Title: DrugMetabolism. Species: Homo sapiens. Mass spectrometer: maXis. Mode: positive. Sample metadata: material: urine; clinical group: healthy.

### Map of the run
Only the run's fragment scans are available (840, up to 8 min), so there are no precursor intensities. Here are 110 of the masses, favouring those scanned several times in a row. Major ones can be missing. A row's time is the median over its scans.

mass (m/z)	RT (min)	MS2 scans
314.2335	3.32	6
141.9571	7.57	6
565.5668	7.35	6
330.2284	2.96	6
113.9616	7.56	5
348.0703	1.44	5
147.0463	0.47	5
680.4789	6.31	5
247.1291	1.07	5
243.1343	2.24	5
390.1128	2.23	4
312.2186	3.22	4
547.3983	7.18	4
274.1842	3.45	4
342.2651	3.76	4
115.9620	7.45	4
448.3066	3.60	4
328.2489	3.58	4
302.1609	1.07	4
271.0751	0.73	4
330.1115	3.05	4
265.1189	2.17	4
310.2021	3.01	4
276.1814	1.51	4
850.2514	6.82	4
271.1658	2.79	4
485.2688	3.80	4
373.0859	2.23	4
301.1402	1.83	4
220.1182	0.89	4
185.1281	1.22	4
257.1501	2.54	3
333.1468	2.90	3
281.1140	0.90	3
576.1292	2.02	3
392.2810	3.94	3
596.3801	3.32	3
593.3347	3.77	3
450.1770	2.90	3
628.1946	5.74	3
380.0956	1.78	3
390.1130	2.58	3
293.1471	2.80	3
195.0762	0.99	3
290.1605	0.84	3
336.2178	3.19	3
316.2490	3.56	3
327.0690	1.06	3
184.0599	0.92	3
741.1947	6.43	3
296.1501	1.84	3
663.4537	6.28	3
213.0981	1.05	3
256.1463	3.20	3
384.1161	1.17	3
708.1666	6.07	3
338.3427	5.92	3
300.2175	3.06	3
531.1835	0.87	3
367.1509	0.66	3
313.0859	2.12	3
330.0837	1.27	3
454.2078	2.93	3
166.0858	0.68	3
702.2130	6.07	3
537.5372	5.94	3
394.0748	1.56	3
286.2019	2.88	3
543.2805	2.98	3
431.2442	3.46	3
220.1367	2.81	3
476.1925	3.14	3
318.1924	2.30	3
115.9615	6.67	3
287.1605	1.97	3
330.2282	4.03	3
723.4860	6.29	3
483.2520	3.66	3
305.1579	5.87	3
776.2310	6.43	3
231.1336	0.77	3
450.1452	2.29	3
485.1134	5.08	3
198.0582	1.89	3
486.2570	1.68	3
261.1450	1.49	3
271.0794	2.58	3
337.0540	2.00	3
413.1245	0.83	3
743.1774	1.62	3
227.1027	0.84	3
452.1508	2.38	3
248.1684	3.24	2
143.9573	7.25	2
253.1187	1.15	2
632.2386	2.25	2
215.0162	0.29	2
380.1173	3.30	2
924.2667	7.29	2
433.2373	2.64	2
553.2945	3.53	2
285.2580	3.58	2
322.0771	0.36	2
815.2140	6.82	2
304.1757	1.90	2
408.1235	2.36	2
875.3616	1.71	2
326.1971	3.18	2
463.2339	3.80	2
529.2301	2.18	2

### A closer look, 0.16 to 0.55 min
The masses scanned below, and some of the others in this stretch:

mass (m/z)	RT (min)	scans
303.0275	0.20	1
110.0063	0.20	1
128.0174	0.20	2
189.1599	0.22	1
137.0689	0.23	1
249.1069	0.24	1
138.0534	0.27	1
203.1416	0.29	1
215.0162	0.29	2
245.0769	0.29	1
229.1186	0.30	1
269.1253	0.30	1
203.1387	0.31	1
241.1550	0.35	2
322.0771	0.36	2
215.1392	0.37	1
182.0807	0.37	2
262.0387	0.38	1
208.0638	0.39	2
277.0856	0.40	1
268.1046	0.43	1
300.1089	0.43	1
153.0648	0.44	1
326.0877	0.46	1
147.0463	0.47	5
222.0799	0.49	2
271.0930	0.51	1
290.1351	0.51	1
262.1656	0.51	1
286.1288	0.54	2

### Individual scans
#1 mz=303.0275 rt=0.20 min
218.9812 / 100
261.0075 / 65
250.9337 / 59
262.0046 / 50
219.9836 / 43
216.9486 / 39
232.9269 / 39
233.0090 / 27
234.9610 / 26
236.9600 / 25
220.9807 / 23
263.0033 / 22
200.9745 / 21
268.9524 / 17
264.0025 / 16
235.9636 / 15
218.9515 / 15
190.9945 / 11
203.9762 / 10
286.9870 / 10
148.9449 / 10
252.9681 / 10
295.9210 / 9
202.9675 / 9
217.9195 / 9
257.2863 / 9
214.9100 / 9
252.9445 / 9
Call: Reads as inorganic or metal-containing ion. Estimated probability 0.65.

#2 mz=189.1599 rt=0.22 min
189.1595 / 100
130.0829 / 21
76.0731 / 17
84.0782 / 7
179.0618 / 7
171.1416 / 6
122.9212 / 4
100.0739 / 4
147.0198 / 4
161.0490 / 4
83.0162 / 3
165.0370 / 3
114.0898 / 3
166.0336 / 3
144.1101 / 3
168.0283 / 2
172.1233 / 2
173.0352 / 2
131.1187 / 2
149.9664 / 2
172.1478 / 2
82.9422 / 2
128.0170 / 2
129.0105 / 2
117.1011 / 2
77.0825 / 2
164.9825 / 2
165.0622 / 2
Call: Tentative composition C9H21N2O2+.

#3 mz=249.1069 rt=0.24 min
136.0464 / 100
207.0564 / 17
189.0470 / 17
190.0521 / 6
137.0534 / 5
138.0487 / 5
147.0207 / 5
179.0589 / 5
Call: Tentative composition C8H14N6NaO2+. Estimated probability 0.71.
Fragment ions:
- 136.0464: C4H7N3NaO+

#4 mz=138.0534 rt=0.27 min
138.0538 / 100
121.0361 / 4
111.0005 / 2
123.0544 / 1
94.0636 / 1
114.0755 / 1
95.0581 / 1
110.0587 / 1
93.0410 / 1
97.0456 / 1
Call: Precursor loses CO to 110.0587, CO2 to 94.0636. Fragments with one fitting formula: 94.0636 C6H8N+.

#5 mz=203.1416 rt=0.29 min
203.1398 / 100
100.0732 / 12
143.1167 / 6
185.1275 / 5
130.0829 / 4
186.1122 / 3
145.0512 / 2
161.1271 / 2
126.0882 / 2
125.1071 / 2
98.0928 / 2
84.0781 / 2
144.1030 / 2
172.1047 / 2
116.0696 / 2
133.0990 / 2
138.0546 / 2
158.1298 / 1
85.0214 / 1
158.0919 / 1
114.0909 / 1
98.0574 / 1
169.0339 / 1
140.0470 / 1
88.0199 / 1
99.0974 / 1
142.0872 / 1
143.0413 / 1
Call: Precursor loses NH3 to 186.1122.

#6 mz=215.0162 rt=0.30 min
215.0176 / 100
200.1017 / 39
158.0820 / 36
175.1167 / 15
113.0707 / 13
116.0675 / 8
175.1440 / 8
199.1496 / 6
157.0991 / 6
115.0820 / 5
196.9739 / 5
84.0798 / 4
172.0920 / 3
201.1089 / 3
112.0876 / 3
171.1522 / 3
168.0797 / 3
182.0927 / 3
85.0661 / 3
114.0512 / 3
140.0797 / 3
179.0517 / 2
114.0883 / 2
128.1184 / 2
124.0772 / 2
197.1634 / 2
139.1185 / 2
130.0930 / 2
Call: No confident match or formula.

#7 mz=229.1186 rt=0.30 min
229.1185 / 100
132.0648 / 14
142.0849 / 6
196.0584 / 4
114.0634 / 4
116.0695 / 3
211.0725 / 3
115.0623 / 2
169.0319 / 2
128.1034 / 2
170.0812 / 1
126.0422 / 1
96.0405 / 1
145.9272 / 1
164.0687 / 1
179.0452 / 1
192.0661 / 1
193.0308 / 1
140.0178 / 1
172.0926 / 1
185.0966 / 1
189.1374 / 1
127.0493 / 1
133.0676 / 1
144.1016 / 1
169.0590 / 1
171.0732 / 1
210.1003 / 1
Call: Ranked ion formulas (unconfirmed): C10H17N2O4+, score 0.17. Fragments with one fitting formula: 144.1016 C7H14NO2+, 132.0648 C5H10NO3+, 127.0493 C5H7N2O2+, 116.0695 C5H10NO2+.

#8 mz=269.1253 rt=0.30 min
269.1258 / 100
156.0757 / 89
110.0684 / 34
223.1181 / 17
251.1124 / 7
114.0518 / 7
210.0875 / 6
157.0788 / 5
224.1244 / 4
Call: C11H16N4O4, seen as [M+H]+. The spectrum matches N-Acetyl-L-carnosine, c1ncc(CC(NC(=O)CCNC(C)=O)C(=O)O)[nH]1 (MSI level 2).
Fragment ions:
- 251.1124: C11H15N4O3+
- 223.1181: C10H15N4O2+
- 156.0757: C6H10N3O2+ (piece *NC(Cc1cnc[nH]1)C(=O)O)

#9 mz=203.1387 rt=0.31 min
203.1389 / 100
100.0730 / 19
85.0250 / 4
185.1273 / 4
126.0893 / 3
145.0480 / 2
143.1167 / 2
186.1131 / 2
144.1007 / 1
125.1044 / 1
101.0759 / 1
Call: Tentative composition C9H19N2O3+. This scan alone may not settle the call.

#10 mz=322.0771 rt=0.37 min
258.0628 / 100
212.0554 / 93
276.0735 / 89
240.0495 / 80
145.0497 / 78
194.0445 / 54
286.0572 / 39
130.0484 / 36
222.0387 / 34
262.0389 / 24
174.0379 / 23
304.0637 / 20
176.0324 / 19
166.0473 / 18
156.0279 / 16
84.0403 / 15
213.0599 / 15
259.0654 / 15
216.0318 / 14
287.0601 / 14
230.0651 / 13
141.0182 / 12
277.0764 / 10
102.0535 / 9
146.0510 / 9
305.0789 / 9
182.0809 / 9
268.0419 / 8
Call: Tentative composition C11H16NO10+. This scan alone may not settle the call.

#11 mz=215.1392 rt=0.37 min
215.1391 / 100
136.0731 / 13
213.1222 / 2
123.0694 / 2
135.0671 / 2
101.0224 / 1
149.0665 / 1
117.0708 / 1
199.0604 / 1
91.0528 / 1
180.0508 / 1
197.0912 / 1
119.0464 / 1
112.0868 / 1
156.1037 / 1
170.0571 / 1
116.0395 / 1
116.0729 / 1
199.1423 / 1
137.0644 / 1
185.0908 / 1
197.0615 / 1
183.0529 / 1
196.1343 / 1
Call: Fragments with one fitting formula: 101.0224 C4H5O3+, 91.0528 C7H7+.

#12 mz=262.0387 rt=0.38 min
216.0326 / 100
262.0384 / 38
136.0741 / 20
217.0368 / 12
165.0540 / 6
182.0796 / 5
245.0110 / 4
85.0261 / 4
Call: Tentative composition C9H12NO6S+. This scan alone may not settle the call.

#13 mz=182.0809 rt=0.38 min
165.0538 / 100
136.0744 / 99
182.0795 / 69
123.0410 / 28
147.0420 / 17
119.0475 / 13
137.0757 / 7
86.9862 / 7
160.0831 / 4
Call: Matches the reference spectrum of Tyrosine. Formula C9H11NO3, ion [M+H]+, structure NC(Cc1ccc(O)cc1)C(=O)O. (Organic acids and derivatives > Carboxylic acids and derivatives).
Fragment ions:
- 182.0795: precursor
- 165.0538: C9H9O3+
- 147.0420: C9H7O2+
- 136.0744: C8H10NO+
- 119.0475: C8H7O+

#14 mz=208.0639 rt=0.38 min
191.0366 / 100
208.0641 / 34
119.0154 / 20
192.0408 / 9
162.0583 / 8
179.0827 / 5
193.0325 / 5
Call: The ion is C7H14NO4S+. Estimated probability 0.92. Likely class: Carboxylic acids and derivatives.
Fragment ions:
- 208.0641: precursor
- 191.0366: C7H11O4S+
- 119.0154: C4H7O2S+

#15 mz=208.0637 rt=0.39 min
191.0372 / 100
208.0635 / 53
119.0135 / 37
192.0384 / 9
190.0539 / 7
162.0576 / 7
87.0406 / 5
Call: Tentative composition C7H14NO4S+. The call may need more than this one scan.

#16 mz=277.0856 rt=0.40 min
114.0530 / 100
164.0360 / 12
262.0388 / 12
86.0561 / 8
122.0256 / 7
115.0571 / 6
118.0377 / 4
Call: Tentative composition C10H17N2O5S+. Another ion of the same compound would help confirm this.

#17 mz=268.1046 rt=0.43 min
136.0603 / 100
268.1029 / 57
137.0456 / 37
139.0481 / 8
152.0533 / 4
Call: Likely Adenosine, Nc1ncnc2c1ncn2C1OC(CO)C(O)C1O (C10H13N5O4, [M+H]+). Estimated probability 0.82.
Fragment ions:
- 268.1029: precursor
- 137.0456: C5H5N4O+
- 136.0603: C5H6N5+ protonated adenine
Chance of each structure for C10H13N5O4 [M+H]+:
- Adenosine, Nc1ncnc2c1ncn2C1OC(CO)C(O)C1O (0.82)
- something else (0.18)

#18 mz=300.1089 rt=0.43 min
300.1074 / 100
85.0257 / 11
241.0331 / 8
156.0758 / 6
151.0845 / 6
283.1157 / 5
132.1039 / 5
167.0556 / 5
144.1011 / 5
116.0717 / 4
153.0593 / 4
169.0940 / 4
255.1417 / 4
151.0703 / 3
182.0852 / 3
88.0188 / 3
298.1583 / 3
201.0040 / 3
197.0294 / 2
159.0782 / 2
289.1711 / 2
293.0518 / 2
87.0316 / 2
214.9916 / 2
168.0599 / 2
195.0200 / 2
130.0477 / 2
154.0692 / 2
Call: Precursor loses C3H9N to 241.0331. Fragments with one fitting formula: 144.1011 C7H14NO2+.

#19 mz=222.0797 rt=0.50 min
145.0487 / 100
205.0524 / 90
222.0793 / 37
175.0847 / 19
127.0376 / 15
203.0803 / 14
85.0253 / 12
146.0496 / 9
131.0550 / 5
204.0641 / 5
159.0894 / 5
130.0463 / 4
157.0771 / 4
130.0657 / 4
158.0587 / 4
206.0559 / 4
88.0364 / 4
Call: Tentative composition C8H16NO4S+. The call may need more than this one scan.

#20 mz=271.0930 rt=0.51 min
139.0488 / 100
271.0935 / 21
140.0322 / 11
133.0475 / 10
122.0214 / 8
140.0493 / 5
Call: Tentatively 1 Beta-ribofuranosylpyridin-4-one 3-carboxamide, NC(=O)c1cn(C2OC(CO)C(O)C2O)ccc1=O or a related isomer (C11H14N2O6, [M+H]+). This scan alone may not settle the call. Estimated probability 0.51.
Fragment ions:
- 271.0935: precursor
- 140.0322: C6H6NO3+
- 139.0488: C6H7N2O2+
Chance of each structure for C11H14N2O6 [M+H]+:
- 1 Beta-ribofuranosylpyridin-4-one 3-carboxamide, NC(=O)c1cn(C2OC(CO)C(O)C2O)ccc1=O (0.38)
- NC(=O)c1cccn(C2OC(CO)C(O)C2O)c1=O (0.03)
- something else (0.59)

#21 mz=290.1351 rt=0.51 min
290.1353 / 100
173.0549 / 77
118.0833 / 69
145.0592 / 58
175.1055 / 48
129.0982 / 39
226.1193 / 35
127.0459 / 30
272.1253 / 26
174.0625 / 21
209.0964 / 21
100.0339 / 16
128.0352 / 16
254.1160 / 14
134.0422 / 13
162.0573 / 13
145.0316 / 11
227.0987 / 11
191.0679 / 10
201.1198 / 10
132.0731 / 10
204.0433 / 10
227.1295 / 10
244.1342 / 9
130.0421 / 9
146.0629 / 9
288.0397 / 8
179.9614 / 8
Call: Fragments with one fitting formula: 145.0592 C5H9N2O3+.

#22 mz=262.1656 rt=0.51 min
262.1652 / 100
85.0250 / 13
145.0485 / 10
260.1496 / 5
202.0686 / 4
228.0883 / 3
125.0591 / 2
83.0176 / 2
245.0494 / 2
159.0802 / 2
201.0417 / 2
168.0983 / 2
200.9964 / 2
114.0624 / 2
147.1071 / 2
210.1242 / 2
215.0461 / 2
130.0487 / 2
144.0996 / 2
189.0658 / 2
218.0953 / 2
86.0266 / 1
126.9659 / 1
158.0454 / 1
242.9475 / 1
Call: Fragments with one fitting formula: 130.0487 C5H8NO3+.

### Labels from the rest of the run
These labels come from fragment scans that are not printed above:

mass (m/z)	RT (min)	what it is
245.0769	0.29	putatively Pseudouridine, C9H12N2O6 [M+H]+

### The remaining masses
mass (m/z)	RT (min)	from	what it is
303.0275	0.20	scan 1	probably an inorganic or metal-containing ion
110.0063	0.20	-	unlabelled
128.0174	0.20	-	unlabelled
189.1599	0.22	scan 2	tentatively C9H21N2O2+
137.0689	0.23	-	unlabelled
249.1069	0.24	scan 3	tentatively C8H14N6NaO2+
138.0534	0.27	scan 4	unlabelled
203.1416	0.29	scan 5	unlabelled
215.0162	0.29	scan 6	unlabelled
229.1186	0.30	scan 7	unlabelled
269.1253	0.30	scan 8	putatively N-Acetyl-L-carnosine, C11H16N4O4 [M+H]+
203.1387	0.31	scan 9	tentatively C9H19N2O3+
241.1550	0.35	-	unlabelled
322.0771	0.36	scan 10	tentatively C11H16NO10+
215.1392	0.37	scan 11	unlabelled
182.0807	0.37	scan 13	putatively Tyrosine, C9H11NO3 [M+H]+
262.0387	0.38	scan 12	tentatively C9H12NO6S+
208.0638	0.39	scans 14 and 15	C7H14NO4S+
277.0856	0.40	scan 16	tentatively C10H17N2O5S+
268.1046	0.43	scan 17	likely Adenosine, C10H13N5O4 [M+H]+
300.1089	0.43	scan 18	unlabelled
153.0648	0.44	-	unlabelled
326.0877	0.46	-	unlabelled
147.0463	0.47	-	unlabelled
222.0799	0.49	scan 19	tentatively C8H16NO4S+
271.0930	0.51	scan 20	tentatively 1 Beta-ribofuranosylpyridin-4-one 3-carboxamide or an isomer, C11H14N2O6 [M+H]+
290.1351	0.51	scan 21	unlabelled
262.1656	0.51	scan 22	unlabelled
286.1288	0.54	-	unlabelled